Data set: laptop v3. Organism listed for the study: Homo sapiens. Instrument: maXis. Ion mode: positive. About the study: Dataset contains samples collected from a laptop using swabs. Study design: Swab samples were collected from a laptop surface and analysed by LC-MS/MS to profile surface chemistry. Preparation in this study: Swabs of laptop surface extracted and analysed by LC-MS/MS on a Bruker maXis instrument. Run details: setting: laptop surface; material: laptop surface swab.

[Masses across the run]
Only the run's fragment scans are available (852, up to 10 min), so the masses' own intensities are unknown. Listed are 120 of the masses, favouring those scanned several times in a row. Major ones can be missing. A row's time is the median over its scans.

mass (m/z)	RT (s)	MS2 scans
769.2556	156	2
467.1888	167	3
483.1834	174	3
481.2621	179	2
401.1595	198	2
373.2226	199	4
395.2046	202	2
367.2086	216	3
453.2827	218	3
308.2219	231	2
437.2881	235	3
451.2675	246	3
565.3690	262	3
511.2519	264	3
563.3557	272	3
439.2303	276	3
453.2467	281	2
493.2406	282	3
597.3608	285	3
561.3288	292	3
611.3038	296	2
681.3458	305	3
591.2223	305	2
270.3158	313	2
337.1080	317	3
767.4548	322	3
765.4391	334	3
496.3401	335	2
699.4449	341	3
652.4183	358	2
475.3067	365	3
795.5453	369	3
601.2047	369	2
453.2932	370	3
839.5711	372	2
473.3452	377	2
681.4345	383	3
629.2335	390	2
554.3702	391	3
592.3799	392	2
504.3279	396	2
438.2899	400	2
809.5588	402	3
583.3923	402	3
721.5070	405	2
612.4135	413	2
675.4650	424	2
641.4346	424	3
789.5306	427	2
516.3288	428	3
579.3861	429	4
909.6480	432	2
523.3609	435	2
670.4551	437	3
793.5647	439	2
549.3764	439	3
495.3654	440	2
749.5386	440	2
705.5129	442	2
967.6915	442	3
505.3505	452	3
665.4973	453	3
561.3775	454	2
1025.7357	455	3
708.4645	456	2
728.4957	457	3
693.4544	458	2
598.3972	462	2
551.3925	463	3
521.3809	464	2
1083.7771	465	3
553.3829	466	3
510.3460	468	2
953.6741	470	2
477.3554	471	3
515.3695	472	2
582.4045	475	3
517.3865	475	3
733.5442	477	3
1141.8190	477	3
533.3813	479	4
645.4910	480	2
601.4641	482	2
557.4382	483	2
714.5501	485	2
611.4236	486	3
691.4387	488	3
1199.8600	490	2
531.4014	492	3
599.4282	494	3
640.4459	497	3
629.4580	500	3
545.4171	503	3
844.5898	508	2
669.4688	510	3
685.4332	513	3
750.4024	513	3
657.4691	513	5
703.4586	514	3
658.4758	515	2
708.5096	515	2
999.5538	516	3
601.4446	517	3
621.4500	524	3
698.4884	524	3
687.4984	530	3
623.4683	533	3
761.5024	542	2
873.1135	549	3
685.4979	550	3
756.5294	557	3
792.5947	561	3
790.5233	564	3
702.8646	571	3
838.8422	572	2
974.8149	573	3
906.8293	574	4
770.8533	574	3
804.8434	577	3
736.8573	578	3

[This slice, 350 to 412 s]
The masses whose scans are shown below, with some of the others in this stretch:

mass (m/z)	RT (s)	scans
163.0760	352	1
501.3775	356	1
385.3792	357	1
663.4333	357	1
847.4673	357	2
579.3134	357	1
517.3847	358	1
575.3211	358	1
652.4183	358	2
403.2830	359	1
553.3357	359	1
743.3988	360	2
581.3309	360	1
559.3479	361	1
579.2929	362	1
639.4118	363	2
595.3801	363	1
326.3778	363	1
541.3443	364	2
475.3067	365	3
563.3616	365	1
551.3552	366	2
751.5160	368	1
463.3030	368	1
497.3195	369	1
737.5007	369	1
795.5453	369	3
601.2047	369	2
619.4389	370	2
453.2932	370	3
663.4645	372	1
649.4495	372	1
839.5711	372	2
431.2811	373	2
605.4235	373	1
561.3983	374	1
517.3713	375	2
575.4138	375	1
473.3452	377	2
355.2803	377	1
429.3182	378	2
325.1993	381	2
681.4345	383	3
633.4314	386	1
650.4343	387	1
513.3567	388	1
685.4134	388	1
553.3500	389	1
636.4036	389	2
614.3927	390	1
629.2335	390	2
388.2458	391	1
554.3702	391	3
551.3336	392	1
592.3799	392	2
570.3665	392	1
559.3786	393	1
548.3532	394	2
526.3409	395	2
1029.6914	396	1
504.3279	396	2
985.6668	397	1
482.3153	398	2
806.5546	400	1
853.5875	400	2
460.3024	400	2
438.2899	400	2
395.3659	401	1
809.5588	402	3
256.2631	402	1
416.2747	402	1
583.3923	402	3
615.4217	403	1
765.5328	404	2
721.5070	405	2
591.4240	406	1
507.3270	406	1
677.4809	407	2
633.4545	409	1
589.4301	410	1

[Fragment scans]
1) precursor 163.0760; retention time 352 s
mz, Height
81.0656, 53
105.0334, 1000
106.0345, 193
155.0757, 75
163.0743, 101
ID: C10H11O2+; most likely C10H10O2 as [M+H]+. No structure assigned.
Chance of each structure for C10H10O2 [M+H]+: Allyl benzoate, C=CCOC(=O)c1ccccc1 (35%); 1-(7-methoxycyclohepta-1,3,4,6-tetraen-1-yl)ethanone, COC1=CC=C=CC=C1C(C)=O (6%); Benzoylacetone, CC(=O)CC(=O)c1ccccc1 (6%); not listed (53%)
Peak assignments: 163.0743 = precursor; 105.0334 = C7H5O+ (loss of C3H6O)

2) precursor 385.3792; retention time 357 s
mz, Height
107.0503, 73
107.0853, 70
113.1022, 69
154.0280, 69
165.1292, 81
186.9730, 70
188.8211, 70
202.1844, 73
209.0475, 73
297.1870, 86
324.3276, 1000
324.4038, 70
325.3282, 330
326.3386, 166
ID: Ion formula probably C23H49N2O2+.
Chance of each structure for C23H48N2O2 [M+H]+: N,N-dimethyl-3-(octadecanoylamino)propan-1-amine oxide, CCCCCCCCCCCCCCCCCC(=O)NCCC[N+](C)(C)[O-] (10%); not listed (90%)
Peak assignments: 324.3276 = C21H42NO+ (loss of C2H7NO); 107.0853 = C8H11+

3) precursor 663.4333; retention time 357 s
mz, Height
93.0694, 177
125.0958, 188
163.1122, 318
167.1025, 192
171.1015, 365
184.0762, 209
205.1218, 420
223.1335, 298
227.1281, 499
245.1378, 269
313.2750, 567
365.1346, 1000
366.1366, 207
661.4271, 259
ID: Low-mass fragments fit 163.1122 C11H15O+, 93.0694 C7H9+.

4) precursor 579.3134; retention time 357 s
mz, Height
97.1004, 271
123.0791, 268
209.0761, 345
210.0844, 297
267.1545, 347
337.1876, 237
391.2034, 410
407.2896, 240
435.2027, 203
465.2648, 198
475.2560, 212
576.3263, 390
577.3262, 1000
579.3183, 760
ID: Low-mass fragments fit 97.1004 C7H13+.

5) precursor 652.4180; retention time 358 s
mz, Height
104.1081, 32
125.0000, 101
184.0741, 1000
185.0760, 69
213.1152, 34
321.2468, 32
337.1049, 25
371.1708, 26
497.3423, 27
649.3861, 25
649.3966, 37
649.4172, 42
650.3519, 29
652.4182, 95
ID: Tentatively the lipid PC 24:1;O2 (C32H62NO10P, [M+H]+).
Peak assignments: 652.4182 = precursor; 184.0741 = C5H15NO4P+; 125.0000 = C2H6O4P+

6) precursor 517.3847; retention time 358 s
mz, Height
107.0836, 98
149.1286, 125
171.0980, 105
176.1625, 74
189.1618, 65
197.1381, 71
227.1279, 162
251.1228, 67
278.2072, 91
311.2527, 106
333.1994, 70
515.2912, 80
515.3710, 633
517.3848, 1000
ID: Not annotated.

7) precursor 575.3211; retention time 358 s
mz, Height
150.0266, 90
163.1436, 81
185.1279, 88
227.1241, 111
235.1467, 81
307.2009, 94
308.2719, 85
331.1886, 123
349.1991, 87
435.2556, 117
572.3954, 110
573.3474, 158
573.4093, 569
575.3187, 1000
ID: Low-mass fragments fit 163.1436 C7H19N2O2+.

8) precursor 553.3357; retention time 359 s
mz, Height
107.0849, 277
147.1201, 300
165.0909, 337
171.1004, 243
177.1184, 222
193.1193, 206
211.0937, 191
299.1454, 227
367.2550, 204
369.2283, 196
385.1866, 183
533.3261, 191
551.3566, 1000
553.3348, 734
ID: Low-mass fragments fit 107.0849 C8H11+.

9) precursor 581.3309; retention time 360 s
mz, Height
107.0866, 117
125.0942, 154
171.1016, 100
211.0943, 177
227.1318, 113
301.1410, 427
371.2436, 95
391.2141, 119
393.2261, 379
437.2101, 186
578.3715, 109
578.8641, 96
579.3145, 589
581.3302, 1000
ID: Ion formula C29H50NaO10+; adduct and structure open. Class: Glycerolipids.
Peak assignments: 581.3302 = precursor; 371.2436 = C20H35O6+; 301.1410 = C16H22NaO4+; 211.0943 = C9H16NaO4+; 171.1016 = C9H15O3+; 125.0942 = C6H14NaO+

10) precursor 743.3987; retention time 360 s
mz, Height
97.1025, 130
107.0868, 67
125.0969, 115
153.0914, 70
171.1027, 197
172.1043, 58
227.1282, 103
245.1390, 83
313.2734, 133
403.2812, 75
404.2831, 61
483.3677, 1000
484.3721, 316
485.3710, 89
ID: Probably PI 25:1;O2, C34H63O15P, as [M+H]+. This scan alone may not settle the call.
Peak assignments: 483.3677 = C28H51O6+; 313.2734 = C19H37O3+; 245.1390 = C12H21O5+; 227.1282 = C12H19O4+; 153.0914 = C9H13O2+; 125.0969 = C8H13O+

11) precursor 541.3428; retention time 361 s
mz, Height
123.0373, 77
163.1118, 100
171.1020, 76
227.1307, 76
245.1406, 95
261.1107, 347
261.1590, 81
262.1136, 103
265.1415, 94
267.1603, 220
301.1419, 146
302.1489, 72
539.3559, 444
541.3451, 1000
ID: Low-mass fragments fit 171.1020 C9H15O3+.

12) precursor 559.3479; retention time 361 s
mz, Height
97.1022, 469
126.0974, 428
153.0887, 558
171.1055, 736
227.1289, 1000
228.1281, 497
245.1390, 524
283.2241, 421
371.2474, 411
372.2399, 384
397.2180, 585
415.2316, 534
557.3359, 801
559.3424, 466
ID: Ion formula C29H51O10+; adduct and structure open. This scan alone may not settle the call.

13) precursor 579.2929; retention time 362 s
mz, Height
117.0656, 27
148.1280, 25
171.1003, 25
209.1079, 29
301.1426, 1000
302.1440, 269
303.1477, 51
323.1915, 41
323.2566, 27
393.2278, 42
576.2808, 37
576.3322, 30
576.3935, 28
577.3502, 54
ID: Ion formula probably C32H44NaO8+. This scan alone may not settle the call.
Peak assignments: 393.2278 = C22H33O6+

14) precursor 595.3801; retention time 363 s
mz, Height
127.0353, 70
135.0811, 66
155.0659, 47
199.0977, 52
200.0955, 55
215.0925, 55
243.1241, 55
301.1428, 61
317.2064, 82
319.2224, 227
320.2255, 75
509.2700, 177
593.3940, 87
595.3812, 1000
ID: Ion formula C31H56NaO9+; adduct and structure open. This scan alone may not settle the call.

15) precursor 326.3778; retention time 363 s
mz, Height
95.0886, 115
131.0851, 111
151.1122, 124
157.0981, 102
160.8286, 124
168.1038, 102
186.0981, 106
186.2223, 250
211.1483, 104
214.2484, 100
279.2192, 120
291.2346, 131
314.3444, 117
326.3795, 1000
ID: Ion formula probably C22H48N+.

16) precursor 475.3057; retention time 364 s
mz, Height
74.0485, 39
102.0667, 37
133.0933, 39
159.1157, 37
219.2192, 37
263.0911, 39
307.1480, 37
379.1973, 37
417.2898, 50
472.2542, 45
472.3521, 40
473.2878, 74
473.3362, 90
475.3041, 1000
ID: Ion formula probably C28H43O6+. This scan alone may not settle the call.

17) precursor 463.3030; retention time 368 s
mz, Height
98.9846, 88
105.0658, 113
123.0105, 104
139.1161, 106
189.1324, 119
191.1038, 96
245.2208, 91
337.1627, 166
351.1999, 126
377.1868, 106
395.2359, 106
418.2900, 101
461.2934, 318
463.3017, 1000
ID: Low-mass fragments fit 105.0658 C3H9N2O2+.

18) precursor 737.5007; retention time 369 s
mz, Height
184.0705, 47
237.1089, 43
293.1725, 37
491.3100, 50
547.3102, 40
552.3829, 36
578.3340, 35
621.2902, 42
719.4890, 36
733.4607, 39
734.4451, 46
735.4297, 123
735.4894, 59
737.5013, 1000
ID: Losses from the precursor: H2O to 719.4890.

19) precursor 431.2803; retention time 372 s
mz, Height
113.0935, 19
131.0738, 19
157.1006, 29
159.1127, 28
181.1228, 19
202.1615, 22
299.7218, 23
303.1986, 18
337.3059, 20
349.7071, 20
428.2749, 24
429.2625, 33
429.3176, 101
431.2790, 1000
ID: Low-mass fragments fit 157.1006 C12H13+.

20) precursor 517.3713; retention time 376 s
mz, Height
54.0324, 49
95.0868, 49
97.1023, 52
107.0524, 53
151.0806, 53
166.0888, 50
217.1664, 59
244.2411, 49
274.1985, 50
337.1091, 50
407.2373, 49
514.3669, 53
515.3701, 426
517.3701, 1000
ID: Unknown.

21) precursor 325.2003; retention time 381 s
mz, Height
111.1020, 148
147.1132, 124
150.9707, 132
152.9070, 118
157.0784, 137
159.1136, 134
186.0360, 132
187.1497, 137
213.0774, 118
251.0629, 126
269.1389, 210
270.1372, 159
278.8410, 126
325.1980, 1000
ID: Losses from the precursor: C4H8 to 269.1389.

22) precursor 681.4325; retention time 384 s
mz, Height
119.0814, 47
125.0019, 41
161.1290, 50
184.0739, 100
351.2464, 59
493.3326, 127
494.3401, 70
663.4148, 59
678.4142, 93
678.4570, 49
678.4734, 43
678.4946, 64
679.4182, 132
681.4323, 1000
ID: Low-mass fragments fit 119.0814 C4H11N2O2+.

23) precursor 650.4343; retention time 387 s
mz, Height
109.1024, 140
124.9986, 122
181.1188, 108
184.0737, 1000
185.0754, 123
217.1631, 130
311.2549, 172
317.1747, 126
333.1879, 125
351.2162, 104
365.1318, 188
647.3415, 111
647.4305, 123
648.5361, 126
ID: Ion formula probably C33H65NO9P+. This scan alone may not settle the call.

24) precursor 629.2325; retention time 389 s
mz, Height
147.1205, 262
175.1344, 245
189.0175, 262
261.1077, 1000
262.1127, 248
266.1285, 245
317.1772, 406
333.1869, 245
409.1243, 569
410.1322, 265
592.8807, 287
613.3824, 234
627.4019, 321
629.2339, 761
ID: Unknown.

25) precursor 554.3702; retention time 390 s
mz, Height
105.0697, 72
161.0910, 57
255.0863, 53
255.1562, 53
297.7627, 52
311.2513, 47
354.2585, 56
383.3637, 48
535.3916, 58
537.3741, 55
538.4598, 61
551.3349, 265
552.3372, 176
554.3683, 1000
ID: Low-mass fragments fit 161.0910 C6H13N2O3+, 105.0697 C8H9+.

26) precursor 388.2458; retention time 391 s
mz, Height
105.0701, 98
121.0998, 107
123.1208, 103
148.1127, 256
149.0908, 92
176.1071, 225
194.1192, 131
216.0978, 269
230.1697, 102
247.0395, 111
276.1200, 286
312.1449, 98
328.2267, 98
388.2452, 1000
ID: Low-mass fragments fit 148.1127 C10H14N+, 105.0701 C8H9+.

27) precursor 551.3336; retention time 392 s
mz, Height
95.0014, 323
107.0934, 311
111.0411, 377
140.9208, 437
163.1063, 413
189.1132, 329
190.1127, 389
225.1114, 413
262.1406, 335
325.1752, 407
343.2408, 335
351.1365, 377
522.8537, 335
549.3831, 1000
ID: Ion formula probably C32H48NaO6+. Another ion of the same compound would help confirm this.

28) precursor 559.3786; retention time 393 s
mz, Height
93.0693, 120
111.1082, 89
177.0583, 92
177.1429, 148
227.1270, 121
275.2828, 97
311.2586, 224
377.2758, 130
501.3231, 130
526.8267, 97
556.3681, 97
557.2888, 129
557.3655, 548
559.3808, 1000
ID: Low-mass fragments fit 93.0693 C7H9+.

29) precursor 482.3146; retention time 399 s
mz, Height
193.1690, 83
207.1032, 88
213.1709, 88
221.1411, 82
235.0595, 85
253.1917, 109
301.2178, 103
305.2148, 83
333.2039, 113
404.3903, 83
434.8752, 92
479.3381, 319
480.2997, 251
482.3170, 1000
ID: No confident match or formula.

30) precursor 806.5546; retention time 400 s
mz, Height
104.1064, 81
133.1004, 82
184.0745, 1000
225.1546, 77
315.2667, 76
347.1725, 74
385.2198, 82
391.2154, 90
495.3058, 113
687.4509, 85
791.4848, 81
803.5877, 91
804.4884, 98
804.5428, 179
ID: Ion formula probably C42H81NO11P+.
Peak assignments: 495.3058 = C24H48O8P+; 385.2198 = C20H33O7+; 315.2667 = C22H35O+; 133.1004 = C10H13+

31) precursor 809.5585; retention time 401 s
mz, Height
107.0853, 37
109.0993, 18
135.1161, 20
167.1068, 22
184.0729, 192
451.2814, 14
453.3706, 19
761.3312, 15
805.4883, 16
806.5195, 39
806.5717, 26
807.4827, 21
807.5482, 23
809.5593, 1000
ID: Low-mass fragments fit 135.1161 C10H15+, 107.0853 C8H11+.

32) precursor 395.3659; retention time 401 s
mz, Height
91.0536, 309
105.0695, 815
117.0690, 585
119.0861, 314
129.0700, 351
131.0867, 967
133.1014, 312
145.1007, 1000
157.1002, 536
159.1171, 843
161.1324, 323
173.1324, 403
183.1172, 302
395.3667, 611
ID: C29H47+; most likely C29H50O2 as [M+H-2H2O]+. No structure assigned.
Peak assignments: 395.3667 = precursor; 183.1172 = C14H15+; 173.1324 = C13H17+; 161.1324 = C12H17+; 159.1171 = C12H15+; 157.1002 = C12H13+; 145.1007 = C11H13+; 133.1014 = C10H13+; 129.0700 = C10H9+; 119.0861 = C9H11+; 117.0690 = C9H9+; 105.0695 = C8H9+; 91.0536 = C7H7+

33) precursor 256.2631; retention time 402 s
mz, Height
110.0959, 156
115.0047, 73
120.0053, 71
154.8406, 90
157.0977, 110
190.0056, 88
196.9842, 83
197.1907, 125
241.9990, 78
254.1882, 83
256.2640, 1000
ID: Ion formula probably C16H34NO+.

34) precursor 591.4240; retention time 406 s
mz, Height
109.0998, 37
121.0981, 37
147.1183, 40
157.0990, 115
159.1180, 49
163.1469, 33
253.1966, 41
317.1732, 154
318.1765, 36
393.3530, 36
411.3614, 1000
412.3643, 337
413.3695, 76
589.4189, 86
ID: [M+H]+ of C35H58O7; a weak lead is CCC(CCC(C)C1CCC2C3C(=O)C=C4CC(OC5OC(CO)C(O)C(O)C5O)CCC4(C)C3CCC12C)C(C)C or something close to it. Class: Steroids and steroid derivatives.
Peak assignments: 411.3614 = C29H47O+; 317.1732 = C19H25O4+; 253.1966 = C19H25+

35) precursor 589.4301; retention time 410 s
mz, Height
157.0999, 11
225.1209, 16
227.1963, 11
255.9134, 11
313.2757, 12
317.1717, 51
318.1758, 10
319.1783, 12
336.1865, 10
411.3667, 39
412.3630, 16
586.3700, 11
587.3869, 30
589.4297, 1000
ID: No annotation.

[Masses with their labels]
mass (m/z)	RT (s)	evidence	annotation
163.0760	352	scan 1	probably C10H10O2 [M+H]+
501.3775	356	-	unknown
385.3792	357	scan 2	tentatively C23H49N2O2+
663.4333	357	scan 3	unknown
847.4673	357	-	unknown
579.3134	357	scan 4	unknown
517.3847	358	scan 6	unknown
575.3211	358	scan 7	unknown
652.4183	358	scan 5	tentatively PC 24:1;O2, C32H62NO10P [M+H]+
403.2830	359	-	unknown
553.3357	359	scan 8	unknown
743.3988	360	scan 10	likely PI 25:1;O2, C34H63O15P [M+H]+
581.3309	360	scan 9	C29H50NaO10+
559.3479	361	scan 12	probably C29H51O10+
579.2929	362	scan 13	tentatively C32H44NaO8+
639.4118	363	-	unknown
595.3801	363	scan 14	probably C31H56NaO9+
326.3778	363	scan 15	tentatively C22H48N+
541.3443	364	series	likely a PEG-type polymer or detergent, in a series with steps of C2H4O
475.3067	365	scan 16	tentatively C28H43O6+, in a PEG-type series, so probably a contaminant
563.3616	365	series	likely a PEG-type polymer or detergent, in a series with steps of C2H4O
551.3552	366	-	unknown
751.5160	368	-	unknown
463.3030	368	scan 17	unknown
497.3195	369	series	likely a PEG-type polymer or detergent, in a series with steps of C2H4O
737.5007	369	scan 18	unknown
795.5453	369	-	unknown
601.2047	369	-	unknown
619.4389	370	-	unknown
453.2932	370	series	likely a PEG-type polymer or detergent, in a series with steps of C2H4O
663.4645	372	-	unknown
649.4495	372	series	likely a PEG-type polymer or detergent, in a series with steps of C2H4O
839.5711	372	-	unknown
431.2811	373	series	likely a PEG-type polymer or detergent, in a series with steps of C2H4O
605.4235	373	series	likely a PEG-type polymer or detergent, in a series with steps of C2H4O
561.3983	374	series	likely a PEG-type polymer or detergent, in a series with steps of C2H4O
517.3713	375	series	likely a PEG-type polymer or detergent, in a series with steps of C2H4O
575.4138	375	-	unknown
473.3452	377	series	likely a PEG-type polymer or detergent, in a series with steps of C2H4O
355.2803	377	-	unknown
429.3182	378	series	likely a PEG-type polymer or detergent, in a series with steps of C2H4O
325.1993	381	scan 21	unknown
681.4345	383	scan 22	unknown
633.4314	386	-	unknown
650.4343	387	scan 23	tentatively C33H65NO9P+
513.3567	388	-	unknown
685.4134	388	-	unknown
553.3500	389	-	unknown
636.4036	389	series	likely a PEG-type polymer or detergent, in a series with steps of C2H4O
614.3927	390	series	likely a PEG-type polymer or detergent, in a series with steps of C2H4O
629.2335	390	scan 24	unknown
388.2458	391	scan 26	unknown
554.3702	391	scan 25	unknown
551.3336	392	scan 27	tentatively C32H48NaO6+
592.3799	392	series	likely a PEG-type polymer or detergent, in a series with steps of C2H4O
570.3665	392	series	likely a PEG-type polymer or detergent, in a series with steps of C2H4O
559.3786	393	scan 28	unknown
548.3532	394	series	likely a PEG-type polymer or detergent, in a series with steps of C2H4O
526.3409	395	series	likely a PEG-type polymer or detergent, in a series with steps of C2H4O
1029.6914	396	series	likely a PEG-type polymer or detergent, in a series with steps of C2H4O
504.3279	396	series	likely a PEG-type polymer or detergent, in a series with steps of C2H4O
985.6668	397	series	likely a PEG-type polymer or detergent, in a series with steps of C2H4O
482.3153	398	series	likely a PEG-type polymer or detergent, in a series with steps of C2H4O
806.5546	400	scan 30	tentatively C42H81NO11P+
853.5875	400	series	likely a PEG-type polymer or detergent, in a series with steps of C2H4O
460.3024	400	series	likely a PEG-type polymer or detergent, in a series with steps of C2H4O
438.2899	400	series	likely a PEG-type polymer or detergent, in a series with steps of C2H4O
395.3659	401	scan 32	probably C29H50O2 [M+H-2H2O]+
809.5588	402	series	likely a PEG-type polymer or detergent, in a series with steps of C2H4O
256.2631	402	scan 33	tentatively C16H34NO+
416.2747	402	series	likely a PEG-type polymer or detergent, in a series with steps of C2H4O
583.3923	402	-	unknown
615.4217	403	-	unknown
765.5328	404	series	likely a PEG-type polymer or detergent, in a series with steps of C2H4O
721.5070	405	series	likely a PEG-type polymer or detergent, in a series with steps of C2H4O
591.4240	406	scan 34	tentatively CCC(CCC(C)C1CCC2C3C(=O)C=C4CC(OC5OC(CO)C(O)C(O)C5O)CCC4(C)C3CCC12C)C(C)C or an isomer, C35H58O7 [M+H]+
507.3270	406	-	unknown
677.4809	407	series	likely a PEG-type polymer or detergent, in a series with steps of C2H4O
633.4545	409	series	likely a PEG-type polymer or detergent, in a series with steps of C2H4O
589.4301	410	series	likely a PEG-type polymer or detergent, in a series with steps of C2H4O